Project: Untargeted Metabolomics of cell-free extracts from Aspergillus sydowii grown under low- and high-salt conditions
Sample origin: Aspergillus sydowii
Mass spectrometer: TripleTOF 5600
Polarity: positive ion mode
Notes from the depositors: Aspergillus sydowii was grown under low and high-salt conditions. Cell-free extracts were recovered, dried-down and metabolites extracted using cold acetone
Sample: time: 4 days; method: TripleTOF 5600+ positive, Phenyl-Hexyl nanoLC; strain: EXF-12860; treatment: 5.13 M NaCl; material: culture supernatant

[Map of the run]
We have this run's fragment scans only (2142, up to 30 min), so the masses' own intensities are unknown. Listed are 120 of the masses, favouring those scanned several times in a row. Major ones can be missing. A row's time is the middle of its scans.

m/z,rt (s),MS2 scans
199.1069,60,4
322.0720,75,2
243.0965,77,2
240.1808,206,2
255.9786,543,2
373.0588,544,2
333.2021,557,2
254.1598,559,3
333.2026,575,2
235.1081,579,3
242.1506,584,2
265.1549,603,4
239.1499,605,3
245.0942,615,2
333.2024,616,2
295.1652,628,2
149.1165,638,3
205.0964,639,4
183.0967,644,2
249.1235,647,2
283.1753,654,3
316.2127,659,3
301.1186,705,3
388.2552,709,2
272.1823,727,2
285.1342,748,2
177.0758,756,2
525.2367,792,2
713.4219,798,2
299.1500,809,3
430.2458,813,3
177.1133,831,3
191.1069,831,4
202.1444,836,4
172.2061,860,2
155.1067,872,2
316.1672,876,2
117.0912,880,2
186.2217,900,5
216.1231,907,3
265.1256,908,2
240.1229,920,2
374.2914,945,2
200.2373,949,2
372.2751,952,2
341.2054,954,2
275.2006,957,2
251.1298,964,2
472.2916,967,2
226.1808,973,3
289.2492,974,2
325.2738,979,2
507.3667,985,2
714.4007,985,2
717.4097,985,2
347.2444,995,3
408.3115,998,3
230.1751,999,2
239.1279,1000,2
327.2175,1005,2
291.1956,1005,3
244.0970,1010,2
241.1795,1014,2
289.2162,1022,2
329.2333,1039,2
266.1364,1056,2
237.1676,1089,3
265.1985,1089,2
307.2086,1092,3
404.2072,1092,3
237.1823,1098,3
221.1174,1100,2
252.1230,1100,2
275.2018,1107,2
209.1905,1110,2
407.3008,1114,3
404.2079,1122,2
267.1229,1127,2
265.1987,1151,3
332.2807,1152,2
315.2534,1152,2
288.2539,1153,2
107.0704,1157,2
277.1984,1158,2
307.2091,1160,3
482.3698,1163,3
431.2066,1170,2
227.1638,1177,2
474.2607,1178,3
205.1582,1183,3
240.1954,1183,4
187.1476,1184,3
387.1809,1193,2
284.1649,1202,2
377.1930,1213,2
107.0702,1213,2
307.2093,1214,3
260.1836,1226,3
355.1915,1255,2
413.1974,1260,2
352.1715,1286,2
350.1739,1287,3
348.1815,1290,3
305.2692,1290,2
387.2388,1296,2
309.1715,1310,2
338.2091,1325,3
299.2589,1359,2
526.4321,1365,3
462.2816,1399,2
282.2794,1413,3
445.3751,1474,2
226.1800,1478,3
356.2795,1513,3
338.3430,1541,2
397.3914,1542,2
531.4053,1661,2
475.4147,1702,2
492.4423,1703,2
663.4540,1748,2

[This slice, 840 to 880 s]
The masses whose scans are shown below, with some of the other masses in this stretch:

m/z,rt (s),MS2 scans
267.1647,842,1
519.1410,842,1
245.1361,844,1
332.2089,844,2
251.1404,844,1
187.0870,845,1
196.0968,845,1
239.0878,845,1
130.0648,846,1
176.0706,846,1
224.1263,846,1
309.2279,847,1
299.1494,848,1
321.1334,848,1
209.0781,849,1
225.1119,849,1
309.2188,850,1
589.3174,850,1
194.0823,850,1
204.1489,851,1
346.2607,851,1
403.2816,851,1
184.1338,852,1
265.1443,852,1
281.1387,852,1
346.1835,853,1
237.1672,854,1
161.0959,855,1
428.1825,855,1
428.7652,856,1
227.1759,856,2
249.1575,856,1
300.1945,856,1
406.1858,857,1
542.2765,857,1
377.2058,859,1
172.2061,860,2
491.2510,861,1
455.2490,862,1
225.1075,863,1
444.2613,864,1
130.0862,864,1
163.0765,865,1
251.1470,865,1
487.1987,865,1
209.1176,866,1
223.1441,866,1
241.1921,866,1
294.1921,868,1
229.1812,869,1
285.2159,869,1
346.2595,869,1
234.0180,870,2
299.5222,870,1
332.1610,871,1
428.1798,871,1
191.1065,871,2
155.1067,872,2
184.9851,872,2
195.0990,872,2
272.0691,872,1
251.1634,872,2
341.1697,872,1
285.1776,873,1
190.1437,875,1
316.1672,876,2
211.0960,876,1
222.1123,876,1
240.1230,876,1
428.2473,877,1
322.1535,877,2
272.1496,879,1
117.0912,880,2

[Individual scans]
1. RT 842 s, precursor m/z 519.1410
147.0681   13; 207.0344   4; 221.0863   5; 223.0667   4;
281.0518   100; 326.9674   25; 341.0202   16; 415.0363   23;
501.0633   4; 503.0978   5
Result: Likely siloxane background ion. Estimated probability 0.95.

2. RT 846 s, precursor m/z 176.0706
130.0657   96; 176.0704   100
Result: Ion C10H10NO2+, likely [M+H]+ of C10H9NO2; structure open. Estimated probability 0.99.
Possible structures for C10H9NO2 [M+H]+ (probability):
29% Indole-3-acetic acid, O=C(O)Cc1c[nH]c2ccccc12
71% other
Peak assignments:
130.0657 C9H8N+ (CH2O2 lost)
176.0704 C10H10NO2+ precursor

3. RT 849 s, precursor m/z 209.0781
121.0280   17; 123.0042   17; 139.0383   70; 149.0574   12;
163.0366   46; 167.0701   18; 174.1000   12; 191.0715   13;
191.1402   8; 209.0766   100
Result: Losses from the precursor: C2H6O to 163.0366, C2H4O2 to 149.0574.

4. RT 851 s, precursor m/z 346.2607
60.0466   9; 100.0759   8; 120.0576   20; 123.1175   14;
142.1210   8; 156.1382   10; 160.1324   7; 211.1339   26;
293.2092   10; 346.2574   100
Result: Ranked ion formulas (unconfirmed): C18H36NO5+, score 0.79. The first would be C18H35NO5 as [M+H]+. If C18H36NO5+: peaks explained: 160.1324 C8H18NO2+, 156.1382 C9H18NO+, 123.1175 C9H15+, 100.0759 C5H10NO+.

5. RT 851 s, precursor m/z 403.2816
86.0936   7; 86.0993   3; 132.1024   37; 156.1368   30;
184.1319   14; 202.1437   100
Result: Ion formula C20H39N2O6+; adduct and structure open. Estimated probability 1.00.
Peak assignments:
132.1024 C6H14NO2+
202.1437 C10H20NO3+

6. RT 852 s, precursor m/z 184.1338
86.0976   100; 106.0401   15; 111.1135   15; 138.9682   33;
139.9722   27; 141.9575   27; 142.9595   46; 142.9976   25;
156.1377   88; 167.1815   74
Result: Ion formula C10H18NO2+; adduct and structure open. This scan alone may not settle the call.

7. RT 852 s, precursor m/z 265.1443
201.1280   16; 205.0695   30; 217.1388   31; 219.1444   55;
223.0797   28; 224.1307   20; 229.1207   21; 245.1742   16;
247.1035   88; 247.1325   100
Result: Losses from the precursor: H2O to 247.1325, CH2O2 + H2O to 201.1280.

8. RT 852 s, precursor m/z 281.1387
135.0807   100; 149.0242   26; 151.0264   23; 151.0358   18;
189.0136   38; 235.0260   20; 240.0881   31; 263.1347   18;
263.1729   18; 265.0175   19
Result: Ion formula probably C15H21O5+.

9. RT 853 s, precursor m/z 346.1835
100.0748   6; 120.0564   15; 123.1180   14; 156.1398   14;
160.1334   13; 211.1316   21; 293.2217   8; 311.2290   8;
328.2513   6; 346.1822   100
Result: Low-mass fragments fit 156.1398 C9H18NO+, 123.1180 C9H15+.

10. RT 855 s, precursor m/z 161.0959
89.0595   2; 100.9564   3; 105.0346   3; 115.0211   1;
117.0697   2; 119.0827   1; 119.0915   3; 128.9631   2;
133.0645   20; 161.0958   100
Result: Ion C11H13O+, likely [M+H]+ of C11H12O; structure open. This scan alone may not settle the call. Estimated probability 0.80.
Peak assignments:
105.0346 C7H5O+ (C4H8 lost)
117.0697 C9H9+ (C2H4O lost)
133.0645 C9H9O+ (C2H4 lost)
161.0958 C11H13O+ precursor

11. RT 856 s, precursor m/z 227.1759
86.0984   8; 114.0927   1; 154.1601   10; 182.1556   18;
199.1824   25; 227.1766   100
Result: Ion C12H23N2O2+, likely [M+H]+ of C12H22N2O2; structure open. Estimated probability 0.99.
Possible structures for C12H22N2O2 [M+H]+ (probability):
28% Cyclo(L-leucyl-leucyl), CC(C)CC1NC(=O)C(CC(C)C)NC1=O
14% Cyclo-(Leu-Ile), CCC(C)C1N=C(O)C(CC(C)C)N=C1O
7% cyclo(L-isoleucyl-isoleucyl), CCC(C)C1NC(=O)C(C(C)CC)NC1=O
51% other
Peak assignments:
114.0927 C6H12NO+ (C6H11NO lost)
154.1601 C10H20N+ (C2H3NO2 lost)
182.1556 C11H20NO+ (CH3NO lost)
199.1824 C11H23N2O+ (CO lost)
227.1766 C12H23N2O2+ precursor

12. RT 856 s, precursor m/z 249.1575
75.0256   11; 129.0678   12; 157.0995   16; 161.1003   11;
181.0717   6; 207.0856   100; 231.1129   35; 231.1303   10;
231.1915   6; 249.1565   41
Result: Appears at about the same time as scan 11, and together they fit one molecule, C12H22N2O2, as [M+H]+ there and [M+Na]+ here. So this ion is probably C12H22N2NaO2+.

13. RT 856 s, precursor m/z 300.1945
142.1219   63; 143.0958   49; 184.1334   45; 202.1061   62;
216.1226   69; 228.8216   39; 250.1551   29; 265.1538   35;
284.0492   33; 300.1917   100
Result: Unknown.

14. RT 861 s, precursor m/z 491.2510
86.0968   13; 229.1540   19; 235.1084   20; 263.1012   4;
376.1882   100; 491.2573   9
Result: Ion C24H35N4O7+, likely [M+H]+ of C24H34N4O7; structure open. Estimated probability 0.84.
Possible structures for C24H34N4O7 [M+H]+ (probability):
7% CC(C)CC(NC(=O)C(Cc1ccccc1)NC(=O)C(N)CC(=O)O)C(=O)N1CCCC1C(=O)O (in silico)
6% CCC(C)C(NC(=O)C(Cc1ccccc1)NC(=O)C(N)CC(=O)O)C(=O)N1CCCC1C(=O)O (in silico)
87% other
Peak assignments:
86.0968 C5H12N+
229.1540 C11H21N2O3+
235.1084 C12H15N2O3+
376.1882 C19H26N3O5+ (C5H9NO2 lost)

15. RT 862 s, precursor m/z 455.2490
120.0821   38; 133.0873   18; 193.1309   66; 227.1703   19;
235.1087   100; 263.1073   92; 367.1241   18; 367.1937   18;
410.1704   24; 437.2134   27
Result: Low-mass fragments fit 120.0821 C8H10N+. Commonly read as 120.0821 (phenylalanine immonium), though other structures fit.

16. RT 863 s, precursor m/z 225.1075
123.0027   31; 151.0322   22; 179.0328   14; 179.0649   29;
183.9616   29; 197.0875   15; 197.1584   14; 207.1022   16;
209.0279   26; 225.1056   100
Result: Losses from the precursor: C2H6O to 179.0649.

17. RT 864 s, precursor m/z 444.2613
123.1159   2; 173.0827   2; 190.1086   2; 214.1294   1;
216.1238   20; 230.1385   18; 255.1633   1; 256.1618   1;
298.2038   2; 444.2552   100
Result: No annotation.

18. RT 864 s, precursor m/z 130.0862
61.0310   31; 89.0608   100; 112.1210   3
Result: Ion formula C6H12NO2+; adduct and structure open. Estimated probability 1.00.
Peak assignments:
89.0608 C4H9O2+ (C2H3N lost)

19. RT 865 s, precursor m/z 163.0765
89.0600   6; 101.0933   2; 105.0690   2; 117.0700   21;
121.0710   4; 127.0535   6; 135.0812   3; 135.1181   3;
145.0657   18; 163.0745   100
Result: Ion C10H11O2+, likely [M+H]+ of C10H10O2; structure open. Estimated probability 0.91.
Peak assignments:
105.0690 C8H9+ (C2H2O2 lost)
117.0700 C9H9+ (CH2O2 lost)
127.0535 C10H7+ (2 H2O lost)
135.0812 C9H11O+ (CO lost)
145.0657 C10H9O+ (H2O lost)
163.0745 C10H11O2+ precursor

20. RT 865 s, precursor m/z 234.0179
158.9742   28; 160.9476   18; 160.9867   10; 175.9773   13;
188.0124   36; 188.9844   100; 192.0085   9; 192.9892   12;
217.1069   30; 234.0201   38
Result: Likely inorganic or metal-containing ion. This scan alone may not settle the call. Estimated probability 0.78.

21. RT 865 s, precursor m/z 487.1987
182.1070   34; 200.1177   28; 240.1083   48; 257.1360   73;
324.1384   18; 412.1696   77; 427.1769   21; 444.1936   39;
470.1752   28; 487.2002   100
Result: Ranked ion formulas (unconfirmed): C22H32N4NaO5S+, score 0.15. Losses from the precursor: HNCO to 444.1936, C2H4O2 to 427.1769.

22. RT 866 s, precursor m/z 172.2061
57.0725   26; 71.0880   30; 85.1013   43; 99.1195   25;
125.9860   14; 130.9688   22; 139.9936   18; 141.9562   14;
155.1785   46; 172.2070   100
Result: Ion formula probably C11H26N+. This scan alone may not settle the call.

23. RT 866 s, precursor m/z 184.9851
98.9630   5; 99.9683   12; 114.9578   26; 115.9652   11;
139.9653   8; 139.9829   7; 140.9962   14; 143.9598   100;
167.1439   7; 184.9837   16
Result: Likely inorganic or metal-containing ion. Estimated probability 0.80.

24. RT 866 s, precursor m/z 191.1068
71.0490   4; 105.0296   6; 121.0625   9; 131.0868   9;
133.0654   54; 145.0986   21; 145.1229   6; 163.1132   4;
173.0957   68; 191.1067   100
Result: Ion C12H15O2+, likely [M+H]+ of C12H14O2; structure open. Estimated probability 0.95.
Possible structures for C12H14O2 [M+H]+ (probability):
13% 1-phenylhexane-1,5-dione, CC(=O)CCCC(=O)c1ccccc1
87% other
Peak assignments:
71.0490 C4H7O+ (C8H8O lost)
131.0868 C10H11+ (C2H4O2 lost)
133.0654 C9H9O+ (C3H6O lost)
163.1132 C11H15O+ (CO lost)
173.0957 C12H13O+ (H2O lost)
191.1067 C12H15O2+ precursor

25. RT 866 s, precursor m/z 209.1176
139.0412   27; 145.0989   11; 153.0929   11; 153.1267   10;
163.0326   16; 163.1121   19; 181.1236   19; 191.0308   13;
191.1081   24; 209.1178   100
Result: Ion formula C12H17O3+; adduct and structure open.

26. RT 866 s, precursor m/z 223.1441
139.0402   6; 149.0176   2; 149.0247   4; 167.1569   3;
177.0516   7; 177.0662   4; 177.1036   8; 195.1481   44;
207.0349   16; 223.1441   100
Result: Ion formula C12H19N2O2+; adduct and structure open. This scan alone may not settle the call.

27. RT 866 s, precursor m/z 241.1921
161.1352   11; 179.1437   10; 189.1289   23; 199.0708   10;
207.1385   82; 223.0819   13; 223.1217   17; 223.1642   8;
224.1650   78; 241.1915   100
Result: Ranked ion formulas (unconfirmed): C13H25N2O2+, score 0.37. Losses from the precursor: NH3 to 224.1650.

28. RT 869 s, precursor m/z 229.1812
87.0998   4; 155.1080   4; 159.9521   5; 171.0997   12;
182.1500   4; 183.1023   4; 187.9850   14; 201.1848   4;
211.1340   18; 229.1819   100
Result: Low-mass fragments fit 155.1080 C9H15O2+.

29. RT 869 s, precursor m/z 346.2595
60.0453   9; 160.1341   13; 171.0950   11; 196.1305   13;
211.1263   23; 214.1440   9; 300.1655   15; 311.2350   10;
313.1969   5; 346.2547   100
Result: Low-mass fragments fit 160.1341 C8H18NO2+, 60.0453 C2H6NO+.

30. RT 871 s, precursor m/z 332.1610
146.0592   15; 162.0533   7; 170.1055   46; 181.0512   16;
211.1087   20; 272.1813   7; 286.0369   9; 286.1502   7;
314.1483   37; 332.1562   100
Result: Ranked ion formulas (unconfirmed): C17H22N3O4+, score 0.79. The first would be C17H21N3O4 as [M+H]+. If C17H22N3O4+: fragment formulas: 314.1483 C17H20N3O3+, 211.1087 C10H15N2O3+, 181.0512 C9H9O4+, 146.0592 C9H8NO+.

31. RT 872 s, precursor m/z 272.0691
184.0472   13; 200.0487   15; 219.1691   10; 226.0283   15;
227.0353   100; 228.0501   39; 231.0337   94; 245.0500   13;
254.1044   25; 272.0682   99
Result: Losses from the precursor: C2H6O to 226.0283.

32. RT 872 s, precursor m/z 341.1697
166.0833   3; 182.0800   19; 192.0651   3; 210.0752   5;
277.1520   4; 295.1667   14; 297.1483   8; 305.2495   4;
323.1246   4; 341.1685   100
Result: Losses from the precursor: CH2O2 + H2O to 277.1520.

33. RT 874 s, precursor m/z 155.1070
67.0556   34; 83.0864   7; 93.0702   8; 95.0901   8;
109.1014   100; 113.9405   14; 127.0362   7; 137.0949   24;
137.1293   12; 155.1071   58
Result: Ion formula C9H15O2+; adduct and structure open. Estimated probability 0.92.
Peak assignments:
67.0556 C5H7+ (C4H8O2 lost)
83.0864 C6H11+ (C3H4O2 lost)
93.0702 C7H9+ (C2H6O2 lost)
109.1014 C8H13+ (CH2O2 lost)
155.1071 C9H15O2+ precursor

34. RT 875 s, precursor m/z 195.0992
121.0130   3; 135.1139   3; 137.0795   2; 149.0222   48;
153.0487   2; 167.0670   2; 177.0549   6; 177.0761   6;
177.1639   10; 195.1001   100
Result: Ion formula C9H16NaO3+; adduct and structure open. This ion alone may not settle the call.

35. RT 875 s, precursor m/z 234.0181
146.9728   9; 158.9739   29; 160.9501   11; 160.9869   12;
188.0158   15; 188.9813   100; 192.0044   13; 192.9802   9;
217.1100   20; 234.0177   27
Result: Likely inorganic or metal-containing ion. Estimated probability 0.80.

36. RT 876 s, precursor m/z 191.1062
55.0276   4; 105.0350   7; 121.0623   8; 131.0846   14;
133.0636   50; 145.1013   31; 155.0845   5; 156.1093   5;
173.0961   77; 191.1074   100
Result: Losses from the precursor: H2O to 173.0961, CH2O2 to 145.1013, C2H4O2 to 131.0846. Low-mass fragments fit 145.1013 C11H13+.

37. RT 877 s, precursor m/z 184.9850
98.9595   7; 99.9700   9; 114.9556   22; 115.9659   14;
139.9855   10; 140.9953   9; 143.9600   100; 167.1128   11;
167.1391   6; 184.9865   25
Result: Likely inorganic or metal-containing ion. Estimated probability 0.80.

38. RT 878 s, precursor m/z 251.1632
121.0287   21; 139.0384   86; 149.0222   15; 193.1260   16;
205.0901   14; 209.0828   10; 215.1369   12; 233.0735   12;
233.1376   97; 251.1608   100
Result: No confident match or formula.

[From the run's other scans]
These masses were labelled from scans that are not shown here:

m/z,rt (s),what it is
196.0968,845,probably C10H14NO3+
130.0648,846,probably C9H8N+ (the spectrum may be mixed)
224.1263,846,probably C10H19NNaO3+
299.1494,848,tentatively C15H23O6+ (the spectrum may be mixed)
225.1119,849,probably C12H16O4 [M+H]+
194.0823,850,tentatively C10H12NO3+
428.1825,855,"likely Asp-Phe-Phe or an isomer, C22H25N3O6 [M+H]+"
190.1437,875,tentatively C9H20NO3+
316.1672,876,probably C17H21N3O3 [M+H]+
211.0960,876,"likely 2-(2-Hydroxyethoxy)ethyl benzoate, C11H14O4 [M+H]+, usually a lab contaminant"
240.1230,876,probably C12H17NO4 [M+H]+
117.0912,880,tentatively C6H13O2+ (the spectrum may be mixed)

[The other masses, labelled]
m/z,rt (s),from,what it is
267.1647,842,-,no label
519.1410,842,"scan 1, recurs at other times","probably a siloxane background ion (perhaps background, or a peak's tail)"
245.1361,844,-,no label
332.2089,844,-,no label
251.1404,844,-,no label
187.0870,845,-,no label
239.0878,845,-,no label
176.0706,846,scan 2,probably C10H9NO2 [M+H]+
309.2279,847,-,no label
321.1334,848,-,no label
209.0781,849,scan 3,no label
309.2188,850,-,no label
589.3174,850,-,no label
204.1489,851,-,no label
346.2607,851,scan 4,no label
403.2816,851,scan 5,C20H39N2O6+
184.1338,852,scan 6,probably C10H18NO2+
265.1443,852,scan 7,no label
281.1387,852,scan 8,tentatively C15H21O5+
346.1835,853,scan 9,no label
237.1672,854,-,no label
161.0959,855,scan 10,probably C11H12O [M+H]+
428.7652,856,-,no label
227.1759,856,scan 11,probably C12H22N2O2 [M+H]+
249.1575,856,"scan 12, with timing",probably [M+Na]+ of the molecule that gives 227.1759 (C12H22N2O2)
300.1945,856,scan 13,no label
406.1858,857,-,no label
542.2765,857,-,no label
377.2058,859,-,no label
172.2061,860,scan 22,tentatively C11H26N+
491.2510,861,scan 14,probably C24H34N4O7 [M+H]+
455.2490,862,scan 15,no label
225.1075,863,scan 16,no label
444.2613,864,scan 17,no label
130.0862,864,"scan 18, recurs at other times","C6H12NO2+ (perhaps background, or a peak's tail)"
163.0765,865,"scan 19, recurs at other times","probably C10H10O2 [M+H]+ (perhaps background, or a peak's tail)"
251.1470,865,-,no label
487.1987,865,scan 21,no label
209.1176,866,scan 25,probably C12H17O3+
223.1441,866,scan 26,probably C12H19N2O2+
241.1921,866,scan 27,no label
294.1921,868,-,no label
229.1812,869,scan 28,no label
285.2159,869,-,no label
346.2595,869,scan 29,no label
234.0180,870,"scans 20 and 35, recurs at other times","probably an inorganic or metal-containing ion (perhaps background, or a peak's tail)"
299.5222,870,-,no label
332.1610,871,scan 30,no label
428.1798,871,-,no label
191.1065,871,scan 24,probably C12H14O2 [M+H]+
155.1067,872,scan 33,C9H15O2+
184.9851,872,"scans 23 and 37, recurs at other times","probably an inorganic or metal-containing ion (perhaps background, or a peak's tail)"
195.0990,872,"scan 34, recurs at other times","probably C9H16NaO3+ (perhaps background, or a peak's tail)"
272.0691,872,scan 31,no label
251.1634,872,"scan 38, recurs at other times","no label (perhaps background, or a peak's tail)"
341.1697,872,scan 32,no label
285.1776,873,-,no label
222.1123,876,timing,probably [M+H-H2O]+ of the molecule that gives 240.1230 (C12H17NO4)
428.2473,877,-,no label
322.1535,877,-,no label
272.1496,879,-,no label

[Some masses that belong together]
- At 856 s, 2 masses probably come from one molecule, C12H22N2O2: 227.1759 [M+H]+ and 249.1575 [M+Na]+.
- At 876 s, 2 masses probably come from one molecule, C12H17NO4: 240.1230 [M+H]+ and 222.1123 [M+H-H2O]+.